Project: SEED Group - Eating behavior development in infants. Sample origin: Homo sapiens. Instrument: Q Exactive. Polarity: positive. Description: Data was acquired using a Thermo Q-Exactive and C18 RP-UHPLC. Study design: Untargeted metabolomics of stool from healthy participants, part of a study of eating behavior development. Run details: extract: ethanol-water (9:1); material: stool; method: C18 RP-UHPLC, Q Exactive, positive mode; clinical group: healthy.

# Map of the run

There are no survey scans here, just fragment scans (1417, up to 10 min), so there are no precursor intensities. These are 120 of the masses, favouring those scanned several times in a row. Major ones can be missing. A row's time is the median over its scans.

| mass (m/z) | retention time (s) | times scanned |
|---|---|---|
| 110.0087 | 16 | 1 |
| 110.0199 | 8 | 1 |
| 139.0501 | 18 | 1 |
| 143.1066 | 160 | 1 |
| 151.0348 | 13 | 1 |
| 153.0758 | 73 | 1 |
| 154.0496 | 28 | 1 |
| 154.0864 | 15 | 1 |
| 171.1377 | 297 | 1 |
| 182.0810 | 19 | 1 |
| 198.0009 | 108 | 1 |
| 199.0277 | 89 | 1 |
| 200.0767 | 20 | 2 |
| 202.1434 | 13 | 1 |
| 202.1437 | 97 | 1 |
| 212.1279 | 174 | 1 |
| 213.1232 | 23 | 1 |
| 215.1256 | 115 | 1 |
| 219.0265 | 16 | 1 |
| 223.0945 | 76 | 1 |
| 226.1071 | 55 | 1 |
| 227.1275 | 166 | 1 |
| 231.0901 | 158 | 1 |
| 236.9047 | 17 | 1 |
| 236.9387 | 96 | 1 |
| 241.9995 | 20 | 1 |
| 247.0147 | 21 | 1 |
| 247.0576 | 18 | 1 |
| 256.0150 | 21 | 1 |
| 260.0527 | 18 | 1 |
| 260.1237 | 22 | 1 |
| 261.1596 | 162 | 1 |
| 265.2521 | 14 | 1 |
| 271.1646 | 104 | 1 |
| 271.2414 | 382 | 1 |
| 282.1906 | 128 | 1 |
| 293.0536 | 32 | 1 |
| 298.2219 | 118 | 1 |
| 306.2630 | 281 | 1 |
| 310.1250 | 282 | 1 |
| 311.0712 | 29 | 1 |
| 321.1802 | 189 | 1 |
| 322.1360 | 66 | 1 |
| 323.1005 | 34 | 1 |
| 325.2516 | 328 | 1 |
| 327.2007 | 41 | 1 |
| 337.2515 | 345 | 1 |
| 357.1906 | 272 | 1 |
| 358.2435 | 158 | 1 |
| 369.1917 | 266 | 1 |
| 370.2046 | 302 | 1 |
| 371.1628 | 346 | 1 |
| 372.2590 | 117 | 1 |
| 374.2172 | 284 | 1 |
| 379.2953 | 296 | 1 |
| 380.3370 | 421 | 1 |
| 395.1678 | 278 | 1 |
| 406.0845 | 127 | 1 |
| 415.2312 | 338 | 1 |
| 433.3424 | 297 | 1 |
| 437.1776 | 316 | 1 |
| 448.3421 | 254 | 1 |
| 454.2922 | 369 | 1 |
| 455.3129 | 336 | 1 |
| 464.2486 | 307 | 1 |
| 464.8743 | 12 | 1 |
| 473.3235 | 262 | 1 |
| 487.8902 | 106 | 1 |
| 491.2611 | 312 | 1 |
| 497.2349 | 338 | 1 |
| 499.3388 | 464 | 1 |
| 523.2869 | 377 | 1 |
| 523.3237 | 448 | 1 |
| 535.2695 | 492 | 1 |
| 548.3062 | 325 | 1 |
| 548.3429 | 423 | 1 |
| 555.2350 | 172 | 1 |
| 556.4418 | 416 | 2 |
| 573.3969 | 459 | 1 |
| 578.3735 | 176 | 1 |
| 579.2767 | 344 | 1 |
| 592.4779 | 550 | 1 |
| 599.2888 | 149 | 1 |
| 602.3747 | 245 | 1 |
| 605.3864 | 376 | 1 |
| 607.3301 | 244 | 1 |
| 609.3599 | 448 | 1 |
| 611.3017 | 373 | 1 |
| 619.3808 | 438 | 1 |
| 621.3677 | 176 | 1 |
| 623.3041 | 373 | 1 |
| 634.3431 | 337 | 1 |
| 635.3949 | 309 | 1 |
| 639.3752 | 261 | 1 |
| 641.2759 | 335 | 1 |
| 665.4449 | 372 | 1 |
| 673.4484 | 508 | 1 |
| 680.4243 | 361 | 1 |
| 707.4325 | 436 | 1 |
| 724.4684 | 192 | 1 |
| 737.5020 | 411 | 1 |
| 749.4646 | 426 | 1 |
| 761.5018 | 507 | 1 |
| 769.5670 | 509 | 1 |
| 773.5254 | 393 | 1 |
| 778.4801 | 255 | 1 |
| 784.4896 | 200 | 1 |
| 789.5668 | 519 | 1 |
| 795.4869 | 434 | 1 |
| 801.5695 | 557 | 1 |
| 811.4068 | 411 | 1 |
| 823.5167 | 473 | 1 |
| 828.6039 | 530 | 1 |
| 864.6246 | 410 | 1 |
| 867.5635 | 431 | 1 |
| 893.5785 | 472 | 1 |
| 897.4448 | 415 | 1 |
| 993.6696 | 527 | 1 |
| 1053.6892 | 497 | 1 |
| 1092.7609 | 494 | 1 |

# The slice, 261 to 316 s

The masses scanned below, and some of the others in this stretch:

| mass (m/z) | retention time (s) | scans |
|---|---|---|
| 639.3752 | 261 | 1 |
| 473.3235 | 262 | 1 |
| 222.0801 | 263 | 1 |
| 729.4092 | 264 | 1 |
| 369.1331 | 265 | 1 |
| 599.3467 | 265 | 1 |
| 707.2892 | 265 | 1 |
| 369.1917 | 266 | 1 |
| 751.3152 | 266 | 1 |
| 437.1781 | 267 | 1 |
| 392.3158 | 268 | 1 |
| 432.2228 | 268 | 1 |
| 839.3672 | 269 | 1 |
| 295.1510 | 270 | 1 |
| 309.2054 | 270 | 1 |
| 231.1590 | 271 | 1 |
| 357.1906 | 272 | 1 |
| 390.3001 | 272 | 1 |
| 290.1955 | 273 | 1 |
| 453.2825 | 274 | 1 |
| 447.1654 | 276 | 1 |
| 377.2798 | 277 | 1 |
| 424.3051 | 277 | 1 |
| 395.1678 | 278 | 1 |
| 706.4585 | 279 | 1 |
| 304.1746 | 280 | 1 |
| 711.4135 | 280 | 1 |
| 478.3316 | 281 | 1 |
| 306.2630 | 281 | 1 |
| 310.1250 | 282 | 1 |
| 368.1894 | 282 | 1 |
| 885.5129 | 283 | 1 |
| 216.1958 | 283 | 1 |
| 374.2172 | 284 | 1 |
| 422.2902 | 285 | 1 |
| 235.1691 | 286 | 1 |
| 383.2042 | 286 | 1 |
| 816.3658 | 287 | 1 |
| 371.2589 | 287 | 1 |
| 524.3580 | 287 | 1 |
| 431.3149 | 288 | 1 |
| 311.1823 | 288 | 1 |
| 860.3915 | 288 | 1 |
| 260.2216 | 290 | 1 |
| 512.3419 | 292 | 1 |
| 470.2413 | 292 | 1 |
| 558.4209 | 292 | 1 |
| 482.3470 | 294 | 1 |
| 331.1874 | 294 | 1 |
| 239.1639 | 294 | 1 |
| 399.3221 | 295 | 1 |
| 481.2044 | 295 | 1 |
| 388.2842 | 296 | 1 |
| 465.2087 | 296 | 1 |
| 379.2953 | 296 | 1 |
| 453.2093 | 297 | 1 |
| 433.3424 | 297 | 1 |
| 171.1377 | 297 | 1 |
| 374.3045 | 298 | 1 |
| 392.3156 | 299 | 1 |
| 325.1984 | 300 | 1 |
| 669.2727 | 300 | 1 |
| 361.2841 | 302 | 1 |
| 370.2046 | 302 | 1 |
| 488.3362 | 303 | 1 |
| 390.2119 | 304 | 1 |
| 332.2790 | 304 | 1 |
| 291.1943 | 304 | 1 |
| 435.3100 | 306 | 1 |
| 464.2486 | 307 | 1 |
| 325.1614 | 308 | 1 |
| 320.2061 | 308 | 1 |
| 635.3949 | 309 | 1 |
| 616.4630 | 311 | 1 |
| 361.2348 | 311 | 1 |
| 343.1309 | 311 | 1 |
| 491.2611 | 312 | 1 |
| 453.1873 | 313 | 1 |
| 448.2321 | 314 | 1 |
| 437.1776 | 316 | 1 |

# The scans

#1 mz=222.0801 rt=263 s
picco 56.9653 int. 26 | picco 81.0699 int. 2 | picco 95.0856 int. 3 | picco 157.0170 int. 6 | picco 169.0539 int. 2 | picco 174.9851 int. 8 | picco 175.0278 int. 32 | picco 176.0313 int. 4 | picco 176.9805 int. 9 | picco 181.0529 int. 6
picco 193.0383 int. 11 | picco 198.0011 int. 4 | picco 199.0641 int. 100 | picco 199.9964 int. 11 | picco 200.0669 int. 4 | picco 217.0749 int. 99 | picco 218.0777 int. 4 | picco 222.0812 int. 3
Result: Reads as calcium adduct ion (CaC10H16NO2+). Estimated probability 0.53.

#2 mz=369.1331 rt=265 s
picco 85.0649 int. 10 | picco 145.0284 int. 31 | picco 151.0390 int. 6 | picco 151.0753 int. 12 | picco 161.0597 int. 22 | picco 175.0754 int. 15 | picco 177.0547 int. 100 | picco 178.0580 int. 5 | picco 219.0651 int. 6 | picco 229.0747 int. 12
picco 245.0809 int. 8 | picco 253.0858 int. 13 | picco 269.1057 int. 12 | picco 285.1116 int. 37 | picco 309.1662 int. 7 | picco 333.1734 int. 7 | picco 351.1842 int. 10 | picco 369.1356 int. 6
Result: Level 3: C21H20O6 | [M+H]+ | curcumin or isomer | COc1cc(C=CC(=O)CC(=O)C=Cc2ccc(O)c(OC)c2)ccc1O Could also be COc1cc(C=CC(=O)C=C(O)C=Cc2ccc(O)c(OC)c2)ccc1O.
Peaks: 145.0284 = C9H5O2+ | 151.0390 = C8H7O3+ | 151.0753 = C9H11O2+ | 161.0597 = C10H9O2+ | 175.0754 = C11H11O2+ | 177.0547 = C10H9O3+ | 219.0651 = C12H11O4+ | 245.0809 = C14H13O4+ | 253.0858 = C16H13O3+ | 285.1116 = C17H17O4+ (C4H4O2 lost) | 369.1356 = precursor

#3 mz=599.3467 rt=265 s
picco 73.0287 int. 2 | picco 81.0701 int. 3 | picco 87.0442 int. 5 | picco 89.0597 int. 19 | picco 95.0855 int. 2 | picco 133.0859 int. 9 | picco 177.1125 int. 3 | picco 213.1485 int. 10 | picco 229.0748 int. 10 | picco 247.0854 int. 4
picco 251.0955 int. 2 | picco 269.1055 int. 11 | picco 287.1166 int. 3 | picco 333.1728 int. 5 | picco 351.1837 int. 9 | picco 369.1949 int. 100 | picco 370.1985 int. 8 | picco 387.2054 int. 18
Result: Small ions: 89.0597 C4H9O2+. Possible markers: 89.0597 (polyethylene glycol unit). Candidate ion formulas, none certain: C28H57O9P2+ 0.18.

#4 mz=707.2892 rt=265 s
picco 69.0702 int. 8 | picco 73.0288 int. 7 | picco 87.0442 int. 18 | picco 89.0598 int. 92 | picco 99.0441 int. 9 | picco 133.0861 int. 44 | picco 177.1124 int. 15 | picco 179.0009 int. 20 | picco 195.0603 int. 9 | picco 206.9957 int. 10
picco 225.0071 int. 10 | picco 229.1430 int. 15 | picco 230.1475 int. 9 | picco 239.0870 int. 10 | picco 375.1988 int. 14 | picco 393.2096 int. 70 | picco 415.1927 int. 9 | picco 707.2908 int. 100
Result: Small ions: 99.0441 C5H7O2+, 89.0598 C4H9O2+, 87.0442 C4H7O2+, 73.0288 C3H5O2+, 69.0702 C5H9+. Possible markers: 89.0598 (polyethylene glycol unit).

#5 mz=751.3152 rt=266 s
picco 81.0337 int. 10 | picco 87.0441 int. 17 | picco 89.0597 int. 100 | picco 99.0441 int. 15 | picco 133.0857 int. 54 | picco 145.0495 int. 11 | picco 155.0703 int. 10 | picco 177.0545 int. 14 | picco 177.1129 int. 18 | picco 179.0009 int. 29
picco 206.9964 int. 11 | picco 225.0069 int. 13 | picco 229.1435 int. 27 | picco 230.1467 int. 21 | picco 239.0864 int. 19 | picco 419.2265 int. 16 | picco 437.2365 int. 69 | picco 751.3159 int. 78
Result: Small ions: 155.0703 C8H11O3+, 99.0441 C5H7O2+, 89.0597 C4H9O2+, 87.0441 C4H7O2+, 81.0337 C5H5O+. Possible markers: 89.0597 (polyethylene glycol unit).

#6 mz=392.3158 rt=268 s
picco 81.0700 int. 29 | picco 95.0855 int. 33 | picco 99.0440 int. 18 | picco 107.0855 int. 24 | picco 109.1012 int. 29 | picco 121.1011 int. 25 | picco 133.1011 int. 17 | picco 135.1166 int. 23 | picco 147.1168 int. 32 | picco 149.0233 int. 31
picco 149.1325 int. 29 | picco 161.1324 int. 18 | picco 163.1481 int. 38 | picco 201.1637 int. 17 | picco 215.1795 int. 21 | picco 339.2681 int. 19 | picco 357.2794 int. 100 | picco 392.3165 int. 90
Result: [M+H]+ of C24H41NO3; a weak lead is CC(CCC(=O)O)C1CCC2C3C(O)CC4CC(N)CCC4(C)C3CCC12C or something close to it. Estimated probability 0.50. Likely class: Steroids and steroid derivatives.
Candidates for C24H41NO3 [M+H]+, with the chance of each: CC(CCC(=O)O)C1CCC2C3C(O)CC4CC(N)CCC4(C)C3CCC12C (0.11) | CC(CCC(=O)O)C1CCC2C3CCC4CC(N)CCC4(C)C3CC(O)C12C (0.08) | something else (0.81)
Peaks: 81.0700 = C6H9+ | 95.0855 = C7H11+ | 99.0440 = C5H7O2+ | 107.0855 = C8H11+ | 109.1012 = C8H13+ | 121.1011 = C9H13+ | 135.1166 = C10H15+ | 147.1168 = C11H15+ | 149.0233 = C8H5O3+ | 149.1325 = C11H17+ | 161.1324 = C12H17+ | 163.1481 = C12H19+ | 201.1637 = C15H21+ | 215.1795 = C16H23+ | 339.2681 = C24H35O+ (2 H2O + NH3 lost) | 357.2794 = C24H37O2+ (H2O + NH3 lost) | 392.3165 = precursor

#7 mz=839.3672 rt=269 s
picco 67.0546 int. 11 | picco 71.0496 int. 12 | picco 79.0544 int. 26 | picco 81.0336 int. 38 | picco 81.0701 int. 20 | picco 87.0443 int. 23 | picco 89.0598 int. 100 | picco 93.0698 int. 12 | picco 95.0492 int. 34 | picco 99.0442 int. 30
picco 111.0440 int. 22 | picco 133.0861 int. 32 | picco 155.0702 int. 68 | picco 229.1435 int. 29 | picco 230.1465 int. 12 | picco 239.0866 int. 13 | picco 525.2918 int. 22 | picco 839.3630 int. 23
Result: Small ions: 99.0442 C5H7O2+, 95.0492 C6H7O+, 93.0698 C7H9+, 89.0598 C4H9O2+, 87.0443 C4H7O2+, 81.0701 C6H9+, 81.0336 C5H5O+, 79.0544 C6H7+, 71.0496 C4H7O+, 67.0546 C5H7+. Possible markers: 89.0598 (polyethylene glycol unit).

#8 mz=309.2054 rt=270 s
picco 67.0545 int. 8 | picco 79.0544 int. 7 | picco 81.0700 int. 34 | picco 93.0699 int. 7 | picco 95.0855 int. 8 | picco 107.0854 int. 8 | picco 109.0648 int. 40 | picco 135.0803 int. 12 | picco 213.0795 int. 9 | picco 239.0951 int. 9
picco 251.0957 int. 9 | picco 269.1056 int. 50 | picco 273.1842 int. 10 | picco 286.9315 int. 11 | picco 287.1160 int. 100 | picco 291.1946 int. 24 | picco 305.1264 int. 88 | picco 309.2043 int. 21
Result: The ion is C18H29O4+. This scan alone may not settle the call. Some main peaks are unassigned, so the spectrum may be mixed.

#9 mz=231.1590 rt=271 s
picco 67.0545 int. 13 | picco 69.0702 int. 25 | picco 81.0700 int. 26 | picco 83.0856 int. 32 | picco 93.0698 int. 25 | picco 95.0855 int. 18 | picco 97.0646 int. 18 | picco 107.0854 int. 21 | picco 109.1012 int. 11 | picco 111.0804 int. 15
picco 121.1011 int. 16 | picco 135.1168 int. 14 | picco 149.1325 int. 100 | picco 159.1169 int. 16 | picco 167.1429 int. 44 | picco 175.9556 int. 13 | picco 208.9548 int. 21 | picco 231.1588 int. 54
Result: C12H23O4+; most likely C12H22O4 as [M+H]+. No structure assigned. Estimated probability 0.96.
Candidates for C12H22O4 [M+H]+, with the chance of each: Dodecanedioic acid, O=C(O)CCCCCCCCCCC(=O)O (0.39) | something else (0.61)
Peaks: 67.0545 = C5H7+ | 69.0702 = C5H9+ | 81.0700 = C6H9+ | 83.0856 = C6H11+ | 93.0698 = C7H9+ | 95.0855 = C7H11+ | 97.0646 = C6H9O+ | 107.0854 = C8H11+ | 109.1012 = C8H13+ | 111.0804 = C7H11O+ | 121.1011 = C9H13+ | 135.1168 = C10H15+ | 149.1325 = C11H17+ | 159.1169 = C12H15+ | 167.1429 = C11H19O+ (CH2O2 + H2O lost) | 231.1588 = precursor

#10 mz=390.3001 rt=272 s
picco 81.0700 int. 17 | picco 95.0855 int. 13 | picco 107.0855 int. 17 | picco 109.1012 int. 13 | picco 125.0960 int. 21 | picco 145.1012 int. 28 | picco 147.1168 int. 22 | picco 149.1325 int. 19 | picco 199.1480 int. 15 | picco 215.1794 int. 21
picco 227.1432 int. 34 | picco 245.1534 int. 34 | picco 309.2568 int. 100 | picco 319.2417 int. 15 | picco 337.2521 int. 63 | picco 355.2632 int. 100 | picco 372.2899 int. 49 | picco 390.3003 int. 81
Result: The ion is C24H40NO3+. Estimated probability 0.98. Likely class: Steroids and steroid derivatives.
Peaks: 81.0700 = C6H9+ | 95.0855 = C7H11+ | 107.0855 = C8H11+ | 109.1012 = C8H13+ | 125.0960 = C8H13O+ | 145.1012 = C11H13+ | 147.1168 = C11H15+ | 149.1325 = C11H17+ | 199.1480 = C15H19+ | 215.1794 = C16H23+ | 245.1534 = C16H21O2+ | 309.2568 = C23H33+ | 319.2417 = C24H31+ | 337.2521 = C24H33O+ (2 H2O + NH3 lost) | 355.2632 = C24H35O2+ (H2O + NH3 lost) | 372.2899 = C24H38NO2+ (H2O lost) | 390.3003 = precursor

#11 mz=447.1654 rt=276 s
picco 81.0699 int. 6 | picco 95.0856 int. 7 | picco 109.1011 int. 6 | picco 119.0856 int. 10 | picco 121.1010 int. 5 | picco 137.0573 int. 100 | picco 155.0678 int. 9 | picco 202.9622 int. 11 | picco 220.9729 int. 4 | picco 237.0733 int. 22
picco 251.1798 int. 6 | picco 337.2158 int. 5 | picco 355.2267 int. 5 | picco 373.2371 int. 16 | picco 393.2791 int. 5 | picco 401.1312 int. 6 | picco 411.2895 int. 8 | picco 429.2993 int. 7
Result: Small ions: 119.0856 C9H11+, 109.1011 C8H13+, 95.0856 C7H11+, 81.0699 C6H9+.

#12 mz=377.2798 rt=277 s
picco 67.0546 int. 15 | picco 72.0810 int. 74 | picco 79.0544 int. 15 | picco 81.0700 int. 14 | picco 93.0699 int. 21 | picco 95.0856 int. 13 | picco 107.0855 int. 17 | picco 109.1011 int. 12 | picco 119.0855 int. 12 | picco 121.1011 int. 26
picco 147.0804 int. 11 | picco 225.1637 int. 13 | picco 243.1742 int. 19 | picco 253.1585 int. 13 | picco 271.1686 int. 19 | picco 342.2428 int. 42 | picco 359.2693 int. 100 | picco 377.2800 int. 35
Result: C22H37N2O3+; most likely C22H36N2O3 as [M+H]+. No structure assigned. Estimated probability 0.95.
Peaks: 67.0546 = C5H7+ | 72.0810 = C4H10N+ | 79.0544 = C6H7+ | 81.0700 = C6H9+ | 93.0699 = C7H9+ | 95.0856 = C7H11+ | 107.0855 = C8H11+ | 109.1011 = C8H13+ | 119.0855 = C9H11+ | 121.1011 = C9H13+ | 147.0804 = C10H11O+ | 243.1742 = C17H23O+ | 342.2428 = C22H32NO2+ (H2O + NH3 lost) | 359.2693 = C22H35N2O2+ (H2O lost) | 377.2800 = precursor

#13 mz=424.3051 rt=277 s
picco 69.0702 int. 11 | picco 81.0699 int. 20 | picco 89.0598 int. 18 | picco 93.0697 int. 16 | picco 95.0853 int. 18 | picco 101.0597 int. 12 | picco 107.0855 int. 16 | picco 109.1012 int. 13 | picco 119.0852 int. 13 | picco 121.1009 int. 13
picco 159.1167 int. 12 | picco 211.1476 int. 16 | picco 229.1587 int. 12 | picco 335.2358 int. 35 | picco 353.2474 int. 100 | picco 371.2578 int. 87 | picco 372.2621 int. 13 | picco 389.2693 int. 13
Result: C24H42NO5+; most likely C24H38O5 as [M+NH4]+. No structure assigned. Estimated probability 0.93. Likely class: Steroids and steroid derivatives.
Candidates for C24H38O5 [M+NH4]+, with the chance of each: 7-Ketodeoxycholic acid, CC(CCC(=O)O)C1CCC2C3C(=O)CC4CC(O)CCC4(C)C3CC(O)C12C (0.22) | CC(CCC(=O)O)C1CCC2C3C(=O)C(O)C4CC(O)CCC4(C)C3CCC12C (0.05) | 6beta,12alpha-Dihydroxy-3-oxo-5beta-cholan-24-oic Acid, CC(CCC(=O)O)C1CCC2C3CC(O)C4CC(=O)CCC4(C)C3CC(O)C12C (0.04) | CC(CCC(=O)O)C1CCC2C3CCC4CC(O)CC(=O)C4(C)C3CC(O)C12C (0.03) | something else (0.66)
Peaks: 69.0702 = C5H9+ | 81.0699 = C6H9+ | 93.0697 = C7H9+ | 95.0853 = C7H11+ | 101.0597 = C5H9O2+ | 107.0855 = C8H11+ | 109.1012 = C8H13+ | 119.0852 = C9H11+ | 121.1009 = C9H13+ | 159.1167 = C12H15+ | 211.1476 = C16H19+ | 229.1587 = C16H21O+ | 335.2358 = C24H31O+ | 353.2474 = C24H33O2+ | 371.2578 = C24H35O3+ (2 H2O + NH3 lost) | 389.2693 = C24H37O4+ (H2O + NH3 lost)

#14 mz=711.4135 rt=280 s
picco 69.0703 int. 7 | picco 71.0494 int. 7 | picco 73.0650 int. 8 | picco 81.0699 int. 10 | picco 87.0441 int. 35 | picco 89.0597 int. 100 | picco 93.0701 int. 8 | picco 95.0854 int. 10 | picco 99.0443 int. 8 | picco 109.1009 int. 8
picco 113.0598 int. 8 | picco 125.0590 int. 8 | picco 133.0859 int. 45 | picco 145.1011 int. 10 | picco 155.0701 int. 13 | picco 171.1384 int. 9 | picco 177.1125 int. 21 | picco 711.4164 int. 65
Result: C32H64NaO15+; most likely C32H64O15 as [M+Na]+. No structure assigned. Another ion of the same compound would help confirm this. Estimated probability 0.92.
Peaks: 69.0703 = C5H9+ | 71.0494 = C4H7O+ | 73.0650 = C4H9O+ | 81.0699 = C6H9+ | 87.0441 = C4H7O2+ | 89.0597 = C4H9O2+ | 93.0701 = C7H9+ | 95.0854 = C7H11+ | 99.0443 = C5H7O2+ | 109.1009 = C8H13+ | 113.0598 = C6H9O2+ | 125.0590 = C7H9O2+ | 145.1011 = C11H13+ | 155.0701 = C8H11O3+ | 171.1384 = C10H19O2+ | 177.1125 = C8H17O4+ | 711.4164 = precursor

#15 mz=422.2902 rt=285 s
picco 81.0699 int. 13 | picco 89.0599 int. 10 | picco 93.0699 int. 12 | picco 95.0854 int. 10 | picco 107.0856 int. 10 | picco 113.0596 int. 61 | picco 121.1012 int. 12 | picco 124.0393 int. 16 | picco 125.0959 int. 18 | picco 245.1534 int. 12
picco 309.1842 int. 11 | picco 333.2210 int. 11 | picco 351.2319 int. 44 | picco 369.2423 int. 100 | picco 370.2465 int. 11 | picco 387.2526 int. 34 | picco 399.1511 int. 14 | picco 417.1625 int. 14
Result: C24H40NO5+; most likely C24H36O5 as [M+NH4]+. No structure assigned. Estimated probability 0.94.
Peaks: 81.0699 = C6H9+ | 93.0699 = C7H9+ | 95.0854 = C7H11+ | 107.0856 = C8H11+ | 113.0596 = C6H9O2+ | 121.1012 = C9H13+ | 125.0959 = C8H13O+ | 245.1534 = C16H21O2+ | 309.1842 = C21H25O2+ | 333.2210 = C24H29O+ | 351.2319 = C24H31O2+ | 369.2423 = C24H33O3+ (2 H2O + NH3 lost) | 387.2526 = C24H35O4+ (H2O + NH3 lost)

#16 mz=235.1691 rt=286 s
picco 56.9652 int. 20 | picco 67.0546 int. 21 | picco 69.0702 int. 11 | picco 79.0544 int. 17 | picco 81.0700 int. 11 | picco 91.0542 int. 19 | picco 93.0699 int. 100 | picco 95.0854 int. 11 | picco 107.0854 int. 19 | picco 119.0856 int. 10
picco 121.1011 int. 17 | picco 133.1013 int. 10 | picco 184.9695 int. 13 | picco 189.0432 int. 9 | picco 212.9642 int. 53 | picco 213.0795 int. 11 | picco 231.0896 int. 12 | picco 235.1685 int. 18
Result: The ion is C15H23O2+. Estimated probability 1.00.
Peaks: 67.0546 = C5H7+ | 69.0702 = C5H9+ | 79.0544 = C6H7+ | 81.0700 = C6H9+ | 91.0542 = C7H7+ | 93.0699 = C7H9+ | 95.0854 = C7H11+ | 107.0854 = C8H11+ | 119.0856 = C9H11+ | 121.1011 = C9H13+ | 235.1685 = precursor

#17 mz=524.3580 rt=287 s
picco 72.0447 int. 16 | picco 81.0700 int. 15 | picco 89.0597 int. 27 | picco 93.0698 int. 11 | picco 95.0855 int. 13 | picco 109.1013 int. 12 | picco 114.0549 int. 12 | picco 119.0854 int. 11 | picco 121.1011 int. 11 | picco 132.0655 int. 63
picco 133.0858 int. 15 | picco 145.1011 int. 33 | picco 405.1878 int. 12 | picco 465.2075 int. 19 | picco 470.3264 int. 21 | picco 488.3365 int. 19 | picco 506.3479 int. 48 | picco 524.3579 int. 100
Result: C29H50NO7+; most likely C29H49NO7 as [M+H]+. No structure assigned. Estimated probability 0.79. Likely class: Steroids and steroid derivatives.
Peaks: 72.0447 = C3H6NO+ | 81.0700 = C6H9+ | 93.0698 = C7H9+ | 95.0855 = C7H11+ | 109.1013 = C8H13+ | 114.0549 = C5H8NO2+ | 119.0854 = C9H11+ | 121.1011 = C9H13+ | 132.0655 = C5H10NO3+ | 145.1011 = C11H13+ | 470.3264 = C29H44NO4+ (3 H2O lost) | 488.3365 = C29H46NO5+ (2 H2O lost) | 506.3479 = C29H48NO6+ (H2O lost) | 524.3579 = precursor

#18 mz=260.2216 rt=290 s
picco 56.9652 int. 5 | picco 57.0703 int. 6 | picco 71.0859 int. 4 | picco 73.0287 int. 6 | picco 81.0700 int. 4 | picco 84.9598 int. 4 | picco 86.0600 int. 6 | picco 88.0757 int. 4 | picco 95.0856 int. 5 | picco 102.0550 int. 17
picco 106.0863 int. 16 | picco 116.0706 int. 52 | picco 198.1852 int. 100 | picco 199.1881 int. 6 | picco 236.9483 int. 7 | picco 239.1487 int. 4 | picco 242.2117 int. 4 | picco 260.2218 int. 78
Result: The ion is C14H30NO3+. Estimated probability 0.96.
Peaks: 57.0703 = C4H9+ | 73.0287 = C3H5O2+ | 81.0700 = C6H9+ | 86.0600 = C4H8NO+ | 95.0856 = C7H11+ | 102.0550 = C4H8NO2+ | 106.0863 = C4H12NO2+ | 116.0706 = C5H10NO2+ | 198.1852 = C12H24NO+ (C2H6O2 lost) | 260.2218 = precursor

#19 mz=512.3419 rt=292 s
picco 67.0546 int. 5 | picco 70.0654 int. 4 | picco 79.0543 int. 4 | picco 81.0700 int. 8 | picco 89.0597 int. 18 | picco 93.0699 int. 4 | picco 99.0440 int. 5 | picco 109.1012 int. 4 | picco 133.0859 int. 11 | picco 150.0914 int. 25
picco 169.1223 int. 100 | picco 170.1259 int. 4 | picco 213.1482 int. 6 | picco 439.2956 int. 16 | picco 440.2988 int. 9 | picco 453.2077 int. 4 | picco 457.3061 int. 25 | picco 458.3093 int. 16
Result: The ion is C24H50NO10+. Estimated probability 0.94.
Peaks: 67.0546 = C5H7+ | 79.0543 = C6H7+ | 81.0700 = C6H9+ | 89.0597 = C4H9O2+ | 99.0440 = C5H7O2+ | 109.1012 = C8H13+ | 150.0914 = C9H12NO+ | 169.1223 = C10H17O2+ | 213.1482 = C12H21O3+ | 440.2988 = C24H42NO6+ | 458.3093 = C24H44NO7+ (3 H2O lost)

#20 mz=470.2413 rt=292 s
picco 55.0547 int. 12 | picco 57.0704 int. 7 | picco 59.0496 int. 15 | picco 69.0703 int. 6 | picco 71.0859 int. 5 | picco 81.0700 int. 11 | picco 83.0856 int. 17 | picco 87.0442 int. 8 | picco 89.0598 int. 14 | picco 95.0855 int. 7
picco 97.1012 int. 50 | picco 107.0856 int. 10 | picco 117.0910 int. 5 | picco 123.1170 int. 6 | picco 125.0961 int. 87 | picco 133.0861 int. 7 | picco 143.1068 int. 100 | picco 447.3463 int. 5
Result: C20H40NO9S+; most likely C20H36O9S as [M+NH4]+. No structure assigned. Estimated probability 0.91. Likely class: Fatty Acyls.
Peaks: 55.0547 = C4H7+ | 57.0704 = C4H9+ | 59.0496 = C3H7O+ | 69.0703 = C5H9+ | 71.0859 = C5H11+ | 81.0700 = C6H9+ | 83.0856 = C6H11+ | 87.0442 = C4H7O2+ | 89.0598 = C4H9O2+ | 95.0855 = C7H11+ | 97.1012 = C7H13+ | 107.0856 = C8H11+ | 117.0910 = C6H13O2+ | 123.1170 = C9H15+ | 125.0961 = C8H13O+ | 143.1068 = C8H15O2+

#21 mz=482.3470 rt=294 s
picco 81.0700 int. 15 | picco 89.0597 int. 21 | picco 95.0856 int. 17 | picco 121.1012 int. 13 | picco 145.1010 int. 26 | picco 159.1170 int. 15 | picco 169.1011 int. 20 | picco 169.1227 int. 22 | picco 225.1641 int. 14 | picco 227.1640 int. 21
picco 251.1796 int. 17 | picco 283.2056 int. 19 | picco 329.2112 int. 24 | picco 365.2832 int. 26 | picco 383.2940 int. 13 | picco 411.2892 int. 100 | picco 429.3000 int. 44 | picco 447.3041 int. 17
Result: C27H48NO6+; most likely C27H44O6 as [M+NH4]+. No structure assigned. Estimated probability 0.96. Likely class: Steroids and steroid derivatives.
Peaks: 81.0700 = C6H9+ | 95.0856 = C7H11+ | 121.1012 = C9H13+ | 145.1010 = C11H13+ | 159.1170 = C12H15+ | 169.1011 = C13H13+ | 169.1227 = C10H17O2+ | 225.1641 = C17H21+ | 227.1640 = C13H23O3+ | 251.1796 = C19H23+ | 365.2832 = C26H37O+ | 383.2940 = C26H39O2+ | 411.2892 = C27H39O3+ | 429.3000 = C27H41O4+ (2 H2O + NH3 lost)

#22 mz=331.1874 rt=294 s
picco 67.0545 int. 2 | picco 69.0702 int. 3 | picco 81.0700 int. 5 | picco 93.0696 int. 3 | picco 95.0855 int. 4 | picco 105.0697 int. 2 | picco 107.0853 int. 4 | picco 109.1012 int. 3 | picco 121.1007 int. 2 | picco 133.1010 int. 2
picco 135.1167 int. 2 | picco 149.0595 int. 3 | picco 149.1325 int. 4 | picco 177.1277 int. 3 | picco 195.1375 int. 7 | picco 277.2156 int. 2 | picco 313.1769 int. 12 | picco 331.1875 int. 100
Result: Tentative composition C18H28NaO4+. Estimated probability 0.86.
Candidates for C18H28O4 [M+Na]+, with the chance of each: 5-O-Methylembelin, CCCCCCCCCCCC1=C(O)C(=O)C=C(OC)C1=O (0.10) | something else (0.90)
Peaks: 67.0545 = C5H7+ | 69.0702 = C5H9+ | 81.0700 = C6H9+ | 93.0696 = C7H9+ | 95.0855 = C7H11+ | 105.0697 = C8H9+ | 107.0853 = C8H11+ | 109.1012 = C8H13+ | 121.1007 = C9H13+ | 135.1167 = C10H15+ | 149.0595 = C9H9O2+ | 149.1325 = C11H17+ | 177.1277 = C12H17O+ | 195.1375 = C12H19O2+ | 313.1769 = C18H26NaO3+ (H2O lost) | 331.1875 = precursor

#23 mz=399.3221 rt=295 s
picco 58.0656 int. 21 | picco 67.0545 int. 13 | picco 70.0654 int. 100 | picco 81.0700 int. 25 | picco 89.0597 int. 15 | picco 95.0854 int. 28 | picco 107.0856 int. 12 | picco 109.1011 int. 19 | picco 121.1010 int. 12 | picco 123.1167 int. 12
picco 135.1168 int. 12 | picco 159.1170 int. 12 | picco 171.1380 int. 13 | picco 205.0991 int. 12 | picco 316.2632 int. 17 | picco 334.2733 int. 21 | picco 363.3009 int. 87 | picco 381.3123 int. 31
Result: C22H43N2O4+; most likely C22H42N2O4 as [M+H]+. No structure assigned. Estimated probability 0.91.
Peaks: 58.0656 = C3H8N+ | 67.0545 = C5H7+ | 70.0654 = C4H8N+ | 81.0700 = C6H9+ | 95.0854 = C7H11+ | 107.0856 = C8H11+ | 109.1011 = C8H13+ | 121.1010 = C9H13+ | 123.1167 = C9H15+ | 135.1168 = C10H15+ | 159.1170 = C12H15+ | 171.1380 = C10H19O2+ | 316.2632 = C21H34NO+ | 334.2733 = C21H36NO2+ | 363.3009 = C22H39N2O2+ (2 H2O lost) | 381.3123 = C22H41N2O3+ (H2O lost)

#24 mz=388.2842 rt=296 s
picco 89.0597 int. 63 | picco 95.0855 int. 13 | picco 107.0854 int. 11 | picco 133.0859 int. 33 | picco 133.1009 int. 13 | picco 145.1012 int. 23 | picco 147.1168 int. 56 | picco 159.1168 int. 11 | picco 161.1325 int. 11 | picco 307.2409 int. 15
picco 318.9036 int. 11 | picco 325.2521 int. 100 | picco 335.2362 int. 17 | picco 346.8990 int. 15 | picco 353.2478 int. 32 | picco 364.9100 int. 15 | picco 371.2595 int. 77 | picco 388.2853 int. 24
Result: The ion is C24H38NO3+. Estimated probability 1.00. Likely class: Steroids and steroid derivatives.
Peaks: 95.0855 = C7H11+ | 107.0854 = C8H11+ | 145.1012 = C11H13+ | 147.1168 = C11H15+ | 159.1168 = C12H15+ | 161.1325 = C12H17+ | 307.2409 = C23H31+ | 325.2521 = C23H33O+ (CH5NO2 lost) | 335.2362 = C24H31O+ (2 H2O + NH3 lost) | 353.2478 = C24H33O2+ (H2O + NH3 lost) | 371.2595 = C24H35O3+ (NH3 lost) | 388.2853 = precursor

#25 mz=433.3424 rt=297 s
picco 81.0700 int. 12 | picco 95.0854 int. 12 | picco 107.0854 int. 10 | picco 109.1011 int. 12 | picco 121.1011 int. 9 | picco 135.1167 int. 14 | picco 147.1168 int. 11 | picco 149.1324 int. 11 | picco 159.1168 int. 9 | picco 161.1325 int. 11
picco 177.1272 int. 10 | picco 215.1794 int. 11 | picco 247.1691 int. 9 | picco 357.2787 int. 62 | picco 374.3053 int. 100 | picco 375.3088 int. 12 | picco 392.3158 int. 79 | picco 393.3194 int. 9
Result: The ion is C26H45N2O3+. Another ion of the same compound would help confirm this. Estimated probability 0.94.
Peaks: 81.0700 = C6H9+ | 95.0854 = C7H11+ | 107.0854 = C8H11+ | 109.1011 = C8H13+ | 121.1011 = C9H13+ | 135.1167 = C10H15+ | 147.1168 = C11H15+ | 149.1324 = C11H17+ | 159.1168 = C12H15+ | 161.1325 = C12H17+ | 177.1272 = C12H17O+ | 215.1794 = C16H23+ | 247.1691 = C16H23O2+ | 357.2787 = C24H37O2+ (C2H8N2O lost) | 374.3053 = C24H40NO2+ (C2H5NO lost) | 392.3158 = C24H42NO3+ (C2H3N lost)

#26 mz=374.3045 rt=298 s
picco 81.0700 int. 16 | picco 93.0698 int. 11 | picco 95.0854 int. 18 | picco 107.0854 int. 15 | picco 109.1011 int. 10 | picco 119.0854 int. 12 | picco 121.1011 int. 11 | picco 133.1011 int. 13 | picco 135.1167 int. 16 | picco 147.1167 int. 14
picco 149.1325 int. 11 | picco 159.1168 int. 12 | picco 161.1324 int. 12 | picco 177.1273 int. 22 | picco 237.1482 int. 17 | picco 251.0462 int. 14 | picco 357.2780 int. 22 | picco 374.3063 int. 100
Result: The ion is C24H40NO2+. Estimated probability 1.00.
Peaks: 81.0700 = C6H9+ | 93.0698 = C7H9+ | 95.0854 = C7H11+ | 107.0854 = C8H11+ | 109.1011 = C8H13+ | 119.0854 = C9H11+ | 121.1011 = C9H13+ | 135.1167 = C10H15+ | 147.1167 = C11H15+ | 149.1325 = C11H17+ | 159.1168 = C12H15+ | 161.1324 = C12H17+ | 177.1273 = C12H17O+ | 357.2780 = C24H37O2+ (NH3 lost) | 374.3063 = precursor

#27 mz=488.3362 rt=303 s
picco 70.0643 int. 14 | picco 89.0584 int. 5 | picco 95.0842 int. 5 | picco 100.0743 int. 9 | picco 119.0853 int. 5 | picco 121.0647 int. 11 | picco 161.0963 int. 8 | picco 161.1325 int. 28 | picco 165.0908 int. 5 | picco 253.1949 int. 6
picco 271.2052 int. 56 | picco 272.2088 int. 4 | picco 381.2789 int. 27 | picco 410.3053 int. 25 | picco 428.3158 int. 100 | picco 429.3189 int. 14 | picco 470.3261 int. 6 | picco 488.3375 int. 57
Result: C29H46NO5+; most likely C29H45NO5 as [M+H]+. No structure assigned. Estimated probability 0.94. Likely class: Steroids and steroid derivatives.
Peaks: 70.0643 = C4H8N+ | 119.0853 = C9H11+ | 121.0647 = C8H9O+ | 161.0963 = C11H13O+ | 161.1325 = C12H17+ | 165.0908 = C10H13O2+ | 253.1949 = C19H25+ | 271.2052 = C19H27O+ | 381.2789 = C26H37O2+ | 410.3053 = C27H40NO2+ (C2H6O3 lost) | 428.3158 = C27H42NO3+ (C2H4O2 lost) | 470.3261 = C29H44NO4+ (H2O lost) | 488.3375 = precursor

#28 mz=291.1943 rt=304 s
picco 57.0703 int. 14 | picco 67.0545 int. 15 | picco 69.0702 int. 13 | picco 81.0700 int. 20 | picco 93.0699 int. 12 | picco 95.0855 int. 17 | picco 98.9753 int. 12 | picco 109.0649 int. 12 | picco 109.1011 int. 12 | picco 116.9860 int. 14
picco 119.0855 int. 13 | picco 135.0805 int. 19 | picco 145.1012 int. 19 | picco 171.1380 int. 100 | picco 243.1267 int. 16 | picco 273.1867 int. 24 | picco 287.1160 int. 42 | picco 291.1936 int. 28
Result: Tentative composition C18H27O3+. Estimated probability 0.86.
Candidates for C18H26O3 [M+H]+, with the chance of each: oxabolone, CC12CCC3C4CCC(=O)C(O)=C4CCC3C1CCC2O (0.35) | something else (0.65)
Peaks: 57.0703 = C4H9+ | 67.0545 = C5H7+ | 69.0702 = C5H9+ | 81.0700 = C6H9+ | 93.0699 = C7H9+ | 95.0855 = C7H11+ | 109.0649 = C7H9O+ | 109.1011 = C8H13+ | 119.0855 = C9H11+ | 135.0805 = C9H11O+ | 145.1012 = C11H13+ | 171.1380 = C10H19O2+ | 291.1936 = precursor

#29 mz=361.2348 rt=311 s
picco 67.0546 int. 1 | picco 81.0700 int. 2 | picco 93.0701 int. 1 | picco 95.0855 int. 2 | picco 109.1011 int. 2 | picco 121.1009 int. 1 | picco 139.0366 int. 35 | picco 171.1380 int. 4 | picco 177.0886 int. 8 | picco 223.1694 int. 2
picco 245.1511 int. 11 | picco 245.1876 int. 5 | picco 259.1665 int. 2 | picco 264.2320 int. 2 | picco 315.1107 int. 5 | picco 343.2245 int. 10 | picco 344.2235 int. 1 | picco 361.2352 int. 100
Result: C20H34NaO4+; most likely C20H34O4 as [M+Na]+. No structure assigned. Estimated probability 0.98.
Candidates for C20H34O4 [M+Na]+, with the chance of each: Nuapapuin a methyl ester, COC(=O)C(C)C1CCC(C)(CCC2=C(C)CCCC2(C)C)OO1 (0.13) | something else (0.87)
Peaks: 81.0700 = C6H9+ | 95.0855 = C7H11+ | 109.1011 = C8H13+ | 139.0366 = C5H8NaO3+ | 171.1380 = C10H19O2+ | 177.0886 = C9H14NaO2+ | 223.1694 = C14H23O2+ | 245.1511 = C14H22NaO2+ | 245.1876 = C15H26NaO+ | 259.1665 = C15H24NaO2+ | 343.2245 = C20H32NaO3+ (H2O lost) | 361.2352 = precursor

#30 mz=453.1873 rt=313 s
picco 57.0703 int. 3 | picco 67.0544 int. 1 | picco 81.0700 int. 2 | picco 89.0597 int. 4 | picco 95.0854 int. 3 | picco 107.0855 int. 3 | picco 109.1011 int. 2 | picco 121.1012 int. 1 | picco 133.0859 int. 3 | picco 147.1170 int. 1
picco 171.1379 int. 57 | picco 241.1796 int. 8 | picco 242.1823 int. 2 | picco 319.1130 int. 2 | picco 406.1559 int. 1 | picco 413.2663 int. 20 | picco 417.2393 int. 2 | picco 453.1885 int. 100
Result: C24H30NaO7+; most likely C24H30O7 as [M+Na]+. No structure assigned. Another ion of the same compound would help confirm this. Estimated probability 0.91.
Peaks: 57.0703 = C4H9+ | 81.0700 = C6H9+ | 95.0854 = C7H11+ | 107.0855 = C8H11+ | 109.1011 = C8H13+ | 171.1379 = C10H19O2+ | 241.1796 = C14H25O3+ | 453.1885 = precursor

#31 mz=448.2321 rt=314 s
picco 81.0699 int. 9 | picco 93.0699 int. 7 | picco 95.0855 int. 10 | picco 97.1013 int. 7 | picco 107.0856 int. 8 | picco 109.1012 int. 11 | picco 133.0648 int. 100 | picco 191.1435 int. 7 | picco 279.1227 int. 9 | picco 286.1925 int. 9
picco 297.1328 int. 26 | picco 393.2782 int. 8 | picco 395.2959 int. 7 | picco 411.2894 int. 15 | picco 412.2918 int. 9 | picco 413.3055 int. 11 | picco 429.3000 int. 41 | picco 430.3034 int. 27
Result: Comes out with scan 30, and together they fit one molecule, C24H30O7, as [M+Na]+ there and [M+NH4]+ here. That would make the ion C24H34NO7+.
Peaks: 81.0699 = C6H9+ | 93.0699 = C7H9+ | 95.0855 = C7H11+ | 97.1013 = C7H13+ | 107.0856 = C8H11+ | 109.1012 = C8H13+ | 133.0648 = C9H9O+ | 191.1435 = C13H19O+ | 279.1227 = C15H19O5+ | 297.1328 = C15H21O6+

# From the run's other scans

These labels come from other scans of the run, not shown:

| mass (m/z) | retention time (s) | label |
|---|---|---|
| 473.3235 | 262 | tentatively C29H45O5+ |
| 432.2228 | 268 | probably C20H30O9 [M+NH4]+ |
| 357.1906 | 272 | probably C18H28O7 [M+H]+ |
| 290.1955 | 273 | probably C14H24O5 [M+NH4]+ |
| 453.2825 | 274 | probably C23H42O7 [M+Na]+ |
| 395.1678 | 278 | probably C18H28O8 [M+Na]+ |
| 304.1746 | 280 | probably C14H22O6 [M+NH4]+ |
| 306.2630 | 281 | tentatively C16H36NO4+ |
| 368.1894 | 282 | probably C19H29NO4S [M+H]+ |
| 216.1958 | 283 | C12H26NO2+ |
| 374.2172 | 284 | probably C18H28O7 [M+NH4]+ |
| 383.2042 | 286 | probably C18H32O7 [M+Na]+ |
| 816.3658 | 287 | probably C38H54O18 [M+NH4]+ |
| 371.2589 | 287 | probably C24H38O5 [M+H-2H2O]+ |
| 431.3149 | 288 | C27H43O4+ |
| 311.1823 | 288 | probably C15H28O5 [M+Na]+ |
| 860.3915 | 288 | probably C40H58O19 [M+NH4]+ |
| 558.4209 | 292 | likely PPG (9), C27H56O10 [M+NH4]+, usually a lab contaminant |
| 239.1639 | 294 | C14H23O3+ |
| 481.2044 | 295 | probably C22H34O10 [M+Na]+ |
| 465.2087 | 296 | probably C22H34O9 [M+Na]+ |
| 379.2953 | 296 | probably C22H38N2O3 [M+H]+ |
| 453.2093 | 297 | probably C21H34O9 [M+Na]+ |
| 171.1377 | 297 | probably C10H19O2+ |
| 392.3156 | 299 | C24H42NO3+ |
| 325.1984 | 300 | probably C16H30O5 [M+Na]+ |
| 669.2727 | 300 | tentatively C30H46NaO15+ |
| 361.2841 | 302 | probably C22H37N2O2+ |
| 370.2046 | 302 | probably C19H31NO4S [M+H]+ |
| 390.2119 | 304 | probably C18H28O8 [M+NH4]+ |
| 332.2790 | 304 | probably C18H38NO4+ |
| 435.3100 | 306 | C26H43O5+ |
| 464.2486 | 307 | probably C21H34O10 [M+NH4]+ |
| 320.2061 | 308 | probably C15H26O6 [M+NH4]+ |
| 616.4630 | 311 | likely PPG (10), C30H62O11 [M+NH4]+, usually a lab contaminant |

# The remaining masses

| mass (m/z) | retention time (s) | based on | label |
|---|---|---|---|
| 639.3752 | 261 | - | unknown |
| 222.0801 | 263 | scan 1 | probably a calcium adduct ion |
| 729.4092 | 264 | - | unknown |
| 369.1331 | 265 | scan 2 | tentatively curcumin or an isomer, C21H20O6 [M+H]+ |
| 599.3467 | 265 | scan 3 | unknown |
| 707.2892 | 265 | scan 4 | unknown |
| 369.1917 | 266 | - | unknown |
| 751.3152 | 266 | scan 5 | unknown |
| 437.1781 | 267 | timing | probably [M+Na]+ of the molecule that gives 432.2228 (C20H30O9) |
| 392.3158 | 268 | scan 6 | tentatively CC(CCC(=O)O)C1CCC2C3C(O)CC4CC(N)CCC4(C)C3CCC12C or an isomer, C24H41NO3 [M+H]+ |
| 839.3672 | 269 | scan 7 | unknown |
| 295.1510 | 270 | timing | probably [M+Na]+ of the molecule that gives 290.1955 (C14H24O5) |
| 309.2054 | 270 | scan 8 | probably C18H29O4+ (the spectrum may be mixed) |
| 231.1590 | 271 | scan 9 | probably C12H22O4 [M+H]+ |
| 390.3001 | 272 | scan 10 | C24H40NO3+ |
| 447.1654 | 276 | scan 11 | unknown |
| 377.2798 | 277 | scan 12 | probably C22H36N2O3 [M+H]+ |
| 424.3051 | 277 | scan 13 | probably C24H38O5 [M+NH4]+ |
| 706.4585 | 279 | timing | probably [M+NH4]+ of the molecule that gives 711.4135 (C32H64O15) |
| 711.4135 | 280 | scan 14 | probably C32H64O15 [M+Na]+ |
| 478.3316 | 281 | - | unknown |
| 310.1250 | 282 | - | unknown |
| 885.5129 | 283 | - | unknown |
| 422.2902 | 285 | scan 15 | probably C24H36O5 [M+NH4]+ |
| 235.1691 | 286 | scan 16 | C15H23O2+ |
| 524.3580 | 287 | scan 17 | probably C29H49NO7 [M+H]+ |
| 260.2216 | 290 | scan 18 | C14H30NO3+ |
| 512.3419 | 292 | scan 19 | C24H50NO10+ |
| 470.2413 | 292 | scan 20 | probably C20H36O9S [M+NH4]+ |
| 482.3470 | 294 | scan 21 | probably C27H44O6 [M+NH4]+ |
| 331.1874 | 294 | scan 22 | tentatively C18H28NaO4+ |
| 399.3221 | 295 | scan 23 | probably C22H42N2O4 [M+H]+ |
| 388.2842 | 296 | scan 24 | C24H38NO3+ |
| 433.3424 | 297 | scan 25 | probably C26H45N2O3+ |
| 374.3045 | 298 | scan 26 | C24H40NO2+ |
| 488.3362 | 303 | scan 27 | probably C29H45NO5 [M+H]+ |
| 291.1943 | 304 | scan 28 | tentatively C18H27O3+ |
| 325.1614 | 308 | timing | probably [M+Na]+ of the molecule that gives 320.2061 (C15H26O6) |
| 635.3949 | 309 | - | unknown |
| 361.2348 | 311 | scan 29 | probably C20H34O4 [M+Na]+ |
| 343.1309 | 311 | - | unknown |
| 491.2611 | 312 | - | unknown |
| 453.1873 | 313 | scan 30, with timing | probably [M+Na]+ of the molecule that gives 448.2321 (C24H30O7) |
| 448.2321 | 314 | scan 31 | probably C24H30O7 [M+NH4]+ |
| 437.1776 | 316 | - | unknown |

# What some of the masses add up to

- At 268 s, 2 masses probably come from one molecule, C20H30O9: 432.2228 [M+NH4]+ and 437.1781 [M+Na]+.
- At 273 s, 2 masses probably come from one molecule, C14H24O5: 290.1955 [M+NH4]+ and 295.1510 [M+Na]+.
- At 280 s, 2 masses probably come from one molecule, C32H64O15: 711.4135 [M+Na]+ and 706.4585 [M+NH4]+.
- At 308 s, 2 masses probably come from one molecule, C15H26O6: 320.2061 [M+NH4]+ and 325.1614 [M+Na]+.
- At 314 s, 2 masses probably come from one molecule, C24H30O7: 448.2321 [M+NH4]+ and 453.1873 [M+Na]+.